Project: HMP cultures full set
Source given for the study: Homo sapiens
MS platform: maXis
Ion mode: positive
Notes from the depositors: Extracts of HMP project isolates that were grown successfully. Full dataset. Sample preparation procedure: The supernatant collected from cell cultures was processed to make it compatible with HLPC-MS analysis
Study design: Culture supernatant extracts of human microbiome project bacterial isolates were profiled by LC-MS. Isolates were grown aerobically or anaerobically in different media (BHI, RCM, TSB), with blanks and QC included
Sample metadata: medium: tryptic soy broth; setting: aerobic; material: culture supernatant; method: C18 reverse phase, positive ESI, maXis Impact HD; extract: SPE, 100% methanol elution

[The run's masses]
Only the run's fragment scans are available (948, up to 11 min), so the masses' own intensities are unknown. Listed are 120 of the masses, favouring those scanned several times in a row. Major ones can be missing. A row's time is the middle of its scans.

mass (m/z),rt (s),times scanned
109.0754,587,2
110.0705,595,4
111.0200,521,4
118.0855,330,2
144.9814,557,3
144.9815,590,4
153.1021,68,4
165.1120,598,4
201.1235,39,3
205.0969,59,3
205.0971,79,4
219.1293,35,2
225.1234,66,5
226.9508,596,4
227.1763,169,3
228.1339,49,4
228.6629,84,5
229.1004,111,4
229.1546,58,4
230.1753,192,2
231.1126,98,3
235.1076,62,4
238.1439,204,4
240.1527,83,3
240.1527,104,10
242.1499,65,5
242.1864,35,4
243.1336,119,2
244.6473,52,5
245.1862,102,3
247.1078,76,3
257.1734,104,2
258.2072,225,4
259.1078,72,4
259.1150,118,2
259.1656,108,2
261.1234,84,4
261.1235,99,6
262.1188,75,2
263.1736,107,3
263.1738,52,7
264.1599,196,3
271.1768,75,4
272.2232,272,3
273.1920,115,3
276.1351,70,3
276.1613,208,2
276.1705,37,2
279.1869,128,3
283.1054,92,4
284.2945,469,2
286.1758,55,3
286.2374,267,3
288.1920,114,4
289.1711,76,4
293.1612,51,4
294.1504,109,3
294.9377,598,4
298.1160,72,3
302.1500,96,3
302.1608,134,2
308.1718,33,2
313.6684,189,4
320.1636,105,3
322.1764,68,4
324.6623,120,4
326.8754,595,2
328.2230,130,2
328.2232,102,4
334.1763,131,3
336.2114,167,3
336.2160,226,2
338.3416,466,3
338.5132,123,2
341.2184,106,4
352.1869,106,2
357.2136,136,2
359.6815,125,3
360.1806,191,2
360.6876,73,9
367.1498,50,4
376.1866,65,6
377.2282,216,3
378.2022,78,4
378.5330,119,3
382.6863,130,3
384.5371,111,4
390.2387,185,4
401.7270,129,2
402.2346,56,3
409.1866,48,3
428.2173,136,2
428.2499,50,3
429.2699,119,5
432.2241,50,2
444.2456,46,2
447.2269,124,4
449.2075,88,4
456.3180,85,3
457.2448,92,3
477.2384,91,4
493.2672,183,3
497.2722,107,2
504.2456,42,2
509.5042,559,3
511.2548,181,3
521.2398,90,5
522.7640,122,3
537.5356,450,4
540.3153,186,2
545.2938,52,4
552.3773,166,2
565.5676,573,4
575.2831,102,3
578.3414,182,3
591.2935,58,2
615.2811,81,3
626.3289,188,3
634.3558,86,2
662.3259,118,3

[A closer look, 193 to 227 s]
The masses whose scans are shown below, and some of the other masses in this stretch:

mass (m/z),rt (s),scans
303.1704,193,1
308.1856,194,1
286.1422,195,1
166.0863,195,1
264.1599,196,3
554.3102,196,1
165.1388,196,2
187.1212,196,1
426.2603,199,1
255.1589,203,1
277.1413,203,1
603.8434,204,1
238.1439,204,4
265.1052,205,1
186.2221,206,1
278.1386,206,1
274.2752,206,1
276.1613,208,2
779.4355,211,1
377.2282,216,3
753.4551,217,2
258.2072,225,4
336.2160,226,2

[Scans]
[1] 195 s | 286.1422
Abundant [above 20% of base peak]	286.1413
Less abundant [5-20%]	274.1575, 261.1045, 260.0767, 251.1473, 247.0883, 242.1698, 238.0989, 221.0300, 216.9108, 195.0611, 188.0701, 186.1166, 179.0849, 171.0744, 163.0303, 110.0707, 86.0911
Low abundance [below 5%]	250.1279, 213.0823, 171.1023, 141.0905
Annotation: Composition C15H21NNaO3+; not identified further. Another ion of the same compound would help confirm this.

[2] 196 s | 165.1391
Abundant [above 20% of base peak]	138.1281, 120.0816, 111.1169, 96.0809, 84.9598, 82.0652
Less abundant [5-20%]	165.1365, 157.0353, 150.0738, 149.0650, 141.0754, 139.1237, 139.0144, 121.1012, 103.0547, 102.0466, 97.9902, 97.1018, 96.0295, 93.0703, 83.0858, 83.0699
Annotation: C10H17N2+; most likely C10H16N2 as [M+H]+. No structure assigned. Confidence 0.83.
Possible structures for C10H16N2 [M+H]+ (probability): 2-(2-azabicyclo[4.1.0]heptan-2-yl)-2-methylpropanenitrile, CC(C)(C#N)N1CCCC2CC21 0.13; 2-(dimethylamino)-2-prop-2-enylpent-4-enenitrile, C=CCC(C#N)(CC=C)N(C)C 0.10; 2-(5-ethyl-3,6-dihydro-2H-pyridin-1-yl)propanenitrile, CCC1=CCCN(C(C)C#N)C1 0.03; not listed 0.74
Annotated peaks: m/z 165.1365 C10H17N2+ precursor; m/z 139.1237 C8H15N2+ (C2H2 lost); m/z 138.1281 C9H16N+ (HCN lost); m/z 121.1012 C9H13+ (CH4N2 lost); m/z 111.1169 C8H15+ (C2H2N2 lost); m/z 97.1018 C7H13+ (C3H4N2 lost); m/z 96.0809 C6H10N+ (C4H7N lost); m/z 93.0703 C7H9+ (C3H8N2 lost); m/z 83.0858 C6H11+ (C4H6N2 lost); m/z 82.0652 C5H8N+ (C5H9N lost)

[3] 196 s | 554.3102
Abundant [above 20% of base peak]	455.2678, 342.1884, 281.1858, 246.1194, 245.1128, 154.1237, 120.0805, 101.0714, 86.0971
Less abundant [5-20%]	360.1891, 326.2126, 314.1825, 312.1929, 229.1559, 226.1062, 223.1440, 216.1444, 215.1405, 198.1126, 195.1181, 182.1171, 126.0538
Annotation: Small ions: 101.0714 C4H9N2O+, 86.0971 C5H12N+.

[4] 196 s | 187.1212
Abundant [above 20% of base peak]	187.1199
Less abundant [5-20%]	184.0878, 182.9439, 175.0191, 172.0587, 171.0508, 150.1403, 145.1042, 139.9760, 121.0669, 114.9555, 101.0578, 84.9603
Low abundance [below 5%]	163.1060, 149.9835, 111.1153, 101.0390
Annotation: Appears at about the same time as scan 2, and together they fit one molecule, C10H16N2, as [M+H]+ there and [M+Na]+ here. The ion is then C10H16N2Na+.

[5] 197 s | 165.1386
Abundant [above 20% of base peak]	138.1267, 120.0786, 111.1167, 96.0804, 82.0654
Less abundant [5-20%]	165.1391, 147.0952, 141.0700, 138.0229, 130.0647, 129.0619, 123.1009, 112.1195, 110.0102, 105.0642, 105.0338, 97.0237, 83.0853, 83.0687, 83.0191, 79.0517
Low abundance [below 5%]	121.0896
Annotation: C10H17N2+; most likely C10H16N2 as [M+H]+. No structure assigned. A better scan would help confirm this. Confidence 0.84.
Possible structures for C10H16N2 [M+H]+ (probability): 2,5-diisocyano-2,4-dimethylhexane, [C-]#[N+]C(C)C(C)CC(C)(C)[N+]#[C-] 0.13; 1-azabicyclo[4.3.1]decane-8-carbonitrile, N#CC1CC2CCCCN(C1)C2 0.05; not listed 0.82
Annotated peaks: m/z 165.1391 C10H17N2+ precursor; m/z 138.1267 C9H16N+ (HCN lost); m/z 111.1167 C8H15+ (C2H2N2 lost); m/z 96.0804 C6H10N+ (C4H7N lost); m/z 83.0853 C6H11+ (C4H6N2 lost); m/z 82.0654 C5H8N+ (C5H9N lost)

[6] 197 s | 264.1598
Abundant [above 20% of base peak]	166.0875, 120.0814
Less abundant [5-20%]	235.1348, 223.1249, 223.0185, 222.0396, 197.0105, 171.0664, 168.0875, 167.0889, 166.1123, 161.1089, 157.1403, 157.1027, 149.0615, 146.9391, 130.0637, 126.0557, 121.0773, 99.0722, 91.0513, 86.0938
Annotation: Composition C15H22NO3+; not identified further. A better scan would help confirm this.

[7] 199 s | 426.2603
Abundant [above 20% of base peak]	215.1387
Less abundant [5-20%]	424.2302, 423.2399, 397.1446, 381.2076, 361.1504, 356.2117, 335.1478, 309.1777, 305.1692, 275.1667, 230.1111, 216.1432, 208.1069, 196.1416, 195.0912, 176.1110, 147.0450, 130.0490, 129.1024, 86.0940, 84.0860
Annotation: C21H36N3O6+; most likely C21H35N3O6 as [M+H]+. No structure assigned. A better scan would help confirm this. Confidence 0.71.
Annotated peaks: m/z 305.1692 C13H25N2O6+; m/z 215.1387 C10H19N2O3+; m/z 208.1069 C10H14N3O2+; m/z 195.0912 C13H11N2+; m/z 147.0450 C9H7O2+; m/z 130.0490 C5H8NO3+; m/z 129.1024 C6H13N2O+

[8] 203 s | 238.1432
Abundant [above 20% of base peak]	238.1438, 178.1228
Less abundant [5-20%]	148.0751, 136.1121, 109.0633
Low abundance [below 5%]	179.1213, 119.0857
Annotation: C13H20NO3+; most likely C13H19NO3 as [M+H]+. No structure assigned. Confidence 0.84.
Annotated peaks: m/z 238.1438 C13H20NO3+ precursor; m/z 178.1228 C11H16NO+ (C2H4O2 lost); m/z 148.0751 C9H10NO+ (C4H10O2 lost); m/z 136.1121 C9H14N+; m/z 119.0857 C9H11+; m/z 109.0633 C7H9O+

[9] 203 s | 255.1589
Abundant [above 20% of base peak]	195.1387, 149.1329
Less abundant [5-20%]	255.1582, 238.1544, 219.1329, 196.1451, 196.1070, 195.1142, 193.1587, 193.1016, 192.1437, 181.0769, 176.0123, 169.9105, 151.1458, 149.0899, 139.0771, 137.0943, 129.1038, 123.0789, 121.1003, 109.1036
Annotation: Best ion formula, uncertain: C14H23O4+. Confidence 0.83.
Annotated peaks: m/z 255.1582 C14H23O4+ precursor; m/z 195.1387 C12H19O2+ (C2H4O2 lost); m/z 193.1587 C13H21O+ (CH2O3 lost); m/z 149.1329 C11H17+; m/z 121.1003 C9H13+

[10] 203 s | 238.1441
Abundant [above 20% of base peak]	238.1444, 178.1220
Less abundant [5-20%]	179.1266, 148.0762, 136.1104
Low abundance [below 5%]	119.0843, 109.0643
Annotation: C13H20NO3+; most likely C13H19NO3 as [M+H]+. No structure assigned. Confidence 0.84.
Annotated peaks: m/z 238.1444 C13H20NO3+ precursor; m/z 178.1220 C11H16NO+ (C2H4O2 lost); m/z 148.0762 C9H10NO+ (C4H10O2 lost); m/z 119.0843 C9H11+; m/z 109.0643 C7H9O+

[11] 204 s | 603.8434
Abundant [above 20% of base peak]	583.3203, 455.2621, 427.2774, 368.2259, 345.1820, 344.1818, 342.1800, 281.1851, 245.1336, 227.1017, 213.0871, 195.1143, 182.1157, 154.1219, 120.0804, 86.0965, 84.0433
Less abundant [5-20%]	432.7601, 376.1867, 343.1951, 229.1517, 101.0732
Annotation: Small ions: 86.0965 C5H12N+.

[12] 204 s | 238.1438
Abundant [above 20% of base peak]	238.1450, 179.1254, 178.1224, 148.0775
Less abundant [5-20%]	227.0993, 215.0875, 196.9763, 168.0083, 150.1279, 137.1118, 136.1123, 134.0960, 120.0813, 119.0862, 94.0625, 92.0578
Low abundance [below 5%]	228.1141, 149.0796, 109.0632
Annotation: C13H20NO3+; most likely C13H19NO3 as [M+H]+. No structure assigned. A better scan would help confirm this. Confidence 0.79.
Annotated peaks: m/z 238.1450 C13H20NO3+ precursor; m/z 178.1224 C11H16NO+ (C2H4O2 lost); m/z 150.1279 C10H16N+ (C3H4O3 lost); m/z 136.1123 C9H14N+; m/z 134.0960 C9H12N+; m/z 119.0862 C9H11+

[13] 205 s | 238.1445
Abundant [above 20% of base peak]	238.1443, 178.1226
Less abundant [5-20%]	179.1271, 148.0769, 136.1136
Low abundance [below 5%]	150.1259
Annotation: C13H20NO3+; most likely C13H19NO3 as [M+H]+. No structure assigned. A better scan would help confirm this. Confidence 0.82.
Annotated peaks: m/z 238.1443 C13H20NO3+ precursor; m/z 178.1226 C11H16NO+ (C2H4O2 lost)

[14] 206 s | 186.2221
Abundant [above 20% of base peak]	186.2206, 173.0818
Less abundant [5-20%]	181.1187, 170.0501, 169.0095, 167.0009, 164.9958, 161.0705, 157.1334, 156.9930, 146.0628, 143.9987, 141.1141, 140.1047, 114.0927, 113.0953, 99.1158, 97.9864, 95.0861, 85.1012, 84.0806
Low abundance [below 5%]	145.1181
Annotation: Composition C12H28N+; not identified further. A better scan would help confirm this.

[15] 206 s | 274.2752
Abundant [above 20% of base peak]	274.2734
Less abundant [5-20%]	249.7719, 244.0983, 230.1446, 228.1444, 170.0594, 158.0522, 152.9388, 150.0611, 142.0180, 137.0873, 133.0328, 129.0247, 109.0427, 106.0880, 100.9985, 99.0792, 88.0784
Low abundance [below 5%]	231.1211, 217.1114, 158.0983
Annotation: Best ion formula, uncertain: C16H36NO2+. A better scan would help confirm this.

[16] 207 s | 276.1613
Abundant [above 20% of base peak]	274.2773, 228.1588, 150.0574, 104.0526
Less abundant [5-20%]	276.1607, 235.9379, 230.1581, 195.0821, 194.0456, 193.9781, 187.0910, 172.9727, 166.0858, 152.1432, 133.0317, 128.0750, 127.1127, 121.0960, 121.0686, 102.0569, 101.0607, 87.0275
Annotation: Tentatively Met-C8:0, CCCCCCCC(=O)NC(CCSC)C(=O)O (C13H25NO3S, [M+H]+). Confidence 0.52. Class: Carboxylic acids and derivatives.
Possible structures for C13H25NO3S [M+H]+ (probability): Met-C8:0, CCCCCCCC(=O)NC(CCSC)C(=O)O 0.52; CSCCC(NC(=O)CC(C)C(C)(C)C)C(=O)O 0.06; not listed 0.42
Annotated peaks: m/z 276.1607 C13H26NO3S+ precursor; m/z 230.1581 C12H24NOS+ (CH2O2 lost); m/z 228.1588 C12H22NO3+ (CH4S lost); m/z 195.0821 C11H15OS+; m/z 152.1432 C10H18N+; m/z 150.0574 C5H12NO2S+; m/z 133.0317 C5H9O2S+; m/z 127.1127 C8H15O+; m/z 121.0686 C5H13OS+; m/z 104.0526 C4H10NS+; m/z 101.0607 C5H9O2+

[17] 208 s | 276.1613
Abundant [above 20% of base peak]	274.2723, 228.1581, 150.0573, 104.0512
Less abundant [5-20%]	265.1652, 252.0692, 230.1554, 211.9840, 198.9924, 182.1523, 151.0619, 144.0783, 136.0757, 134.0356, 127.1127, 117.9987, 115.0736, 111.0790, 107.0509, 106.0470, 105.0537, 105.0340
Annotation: [M+H]+ of C13H25NO3S, probably Met-C8:0, CCCCCCCC(=O)NC(CCSC)C(=O)O. Confidence 0.72. Class: Carboxylic acids and derivatives.
Possible structures for C13H25NO3S [M+H]+ (probability): Met-C8:0, CCCCCCCC(=O)NC(CCSC)C(=O)O 0.72; not listed 0.28
Annotated peaks: m/z 230.1554 C12H24NOS+ (CH2O2 lost); m/z 228.1581 C12H22NO3+ (CH4S lost); m/z 182.1523 C11H20NO+ (C2H6O2S lost); m/z 150.0573 C5H12NO2S+ (piece *NC(CCSC)C(=O)O); m/z 136.0757 C8H10NO+; m/z 127.1127 C8H15O+ (piece *C(=O)CCCCCCC); m/z 111.0790 C7H11O+; m/z 105.0340 C7H5O+

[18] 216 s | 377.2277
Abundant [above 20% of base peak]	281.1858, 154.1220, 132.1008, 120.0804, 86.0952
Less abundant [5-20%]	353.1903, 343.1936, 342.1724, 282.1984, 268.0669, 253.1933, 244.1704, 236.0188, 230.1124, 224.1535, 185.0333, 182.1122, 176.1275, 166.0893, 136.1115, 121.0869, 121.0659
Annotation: Small ions: 136.1115 C9H14N+, 86.0952 C5H12N+.

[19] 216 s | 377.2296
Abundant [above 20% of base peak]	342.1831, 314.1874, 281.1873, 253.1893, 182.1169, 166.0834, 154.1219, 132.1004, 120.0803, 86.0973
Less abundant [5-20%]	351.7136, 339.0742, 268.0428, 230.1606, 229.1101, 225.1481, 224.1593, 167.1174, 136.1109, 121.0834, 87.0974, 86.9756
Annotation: Best ion formula, uncertain: C17H33N2O7+. The call may need more than this one scan. Confidence 0.50.
Annotated peaks: m/z 281.1873 C15H25N2O3+; m/z 253.1893 C14H25N2O2+; m/z 225.1481 C13H21O3+; m/z 182.1169 C10H16NO2+; m/z 167.1174 C9H15N2O+; m/z 154.1219 C9H16NO+; m/z 136.1109 C9H14N+; m/z 86.0973 C5H12N+

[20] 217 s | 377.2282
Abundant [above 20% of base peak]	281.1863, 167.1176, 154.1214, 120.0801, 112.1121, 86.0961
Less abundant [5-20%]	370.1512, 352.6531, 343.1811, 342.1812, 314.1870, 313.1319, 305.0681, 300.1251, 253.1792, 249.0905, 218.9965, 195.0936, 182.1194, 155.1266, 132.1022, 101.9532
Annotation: Small ions: 132.1022 C6H14NO2+, 112.1121 C7H14N+, 86.0961 C5H12N+. Candidate ion formulas, none certain: C17H33N2O7+ 0.22.

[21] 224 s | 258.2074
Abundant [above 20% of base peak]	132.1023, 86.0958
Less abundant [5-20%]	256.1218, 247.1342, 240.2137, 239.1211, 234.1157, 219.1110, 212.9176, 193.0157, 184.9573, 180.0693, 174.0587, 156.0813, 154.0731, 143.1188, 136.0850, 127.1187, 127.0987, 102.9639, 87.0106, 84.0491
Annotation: [M+H]+ of C14H27NO3; a weak lead is Leu-C8:0, CCCCCCCC(=O)NC(CC(C)C)C(=O)O or something close to it. Confidence 0.58. Class: Carboxylic acids and derivatives.
Possible structures for C14H27NO3 [M+H]+ (probability): Leu-C8:0, CCCCCCCC(=O)NC(CC(C)C)C(=O)O 0.20; 2-(octanoylamino)hexanoic acid, CCCCCCCC(=O)NC(CCCC)C(=O)O 0.10; not listed 0.70
Annotated peaks: m/z 132.1023 C6H14NO2+; m/z 86.0958 C5H12N+

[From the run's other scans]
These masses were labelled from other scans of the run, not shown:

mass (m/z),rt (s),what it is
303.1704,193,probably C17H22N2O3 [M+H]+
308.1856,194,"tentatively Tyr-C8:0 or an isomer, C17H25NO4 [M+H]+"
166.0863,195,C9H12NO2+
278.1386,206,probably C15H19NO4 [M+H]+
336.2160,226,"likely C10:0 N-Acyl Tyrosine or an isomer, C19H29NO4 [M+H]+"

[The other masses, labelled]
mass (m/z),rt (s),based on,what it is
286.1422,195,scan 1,probably C15H21NNaO3+
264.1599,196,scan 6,probably C15H22NO3+
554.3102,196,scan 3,unlabelled
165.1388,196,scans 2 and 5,probably C10H16N2 [M+H]+
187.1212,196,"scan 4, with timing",probably [M+Na]+ of the molecule that gives 165.1388 (C10H16N2)
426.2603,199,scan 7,probably C21H35N3O6 [M+H]+
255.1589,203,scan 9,tentatively C14H23O4+
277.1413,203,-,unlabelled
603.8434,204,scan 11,unlabelled
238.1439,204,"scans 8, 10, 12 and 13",probably C13H19NO3 [M+H]+
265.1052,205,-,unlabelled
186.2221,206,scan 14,probably C12H28N+
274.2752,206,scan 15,tentatively C16H36NO2+
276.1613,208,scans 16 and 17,"likely Met-C8:0, C13H25NO3S [M+H]+"
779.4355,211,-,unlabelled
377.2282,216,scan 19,tentatively C17H33N2O7+
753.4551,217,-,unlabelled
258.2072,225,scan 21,"tentatively Leu-C8:0 or an isomer, C14H27NO3 [M+H]+"

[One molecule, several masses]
- At 196 s, 2 masses probably come from one molecule, C10H16N2: 165.1388 [M+H]+ and 187.1212 [M+Na]+.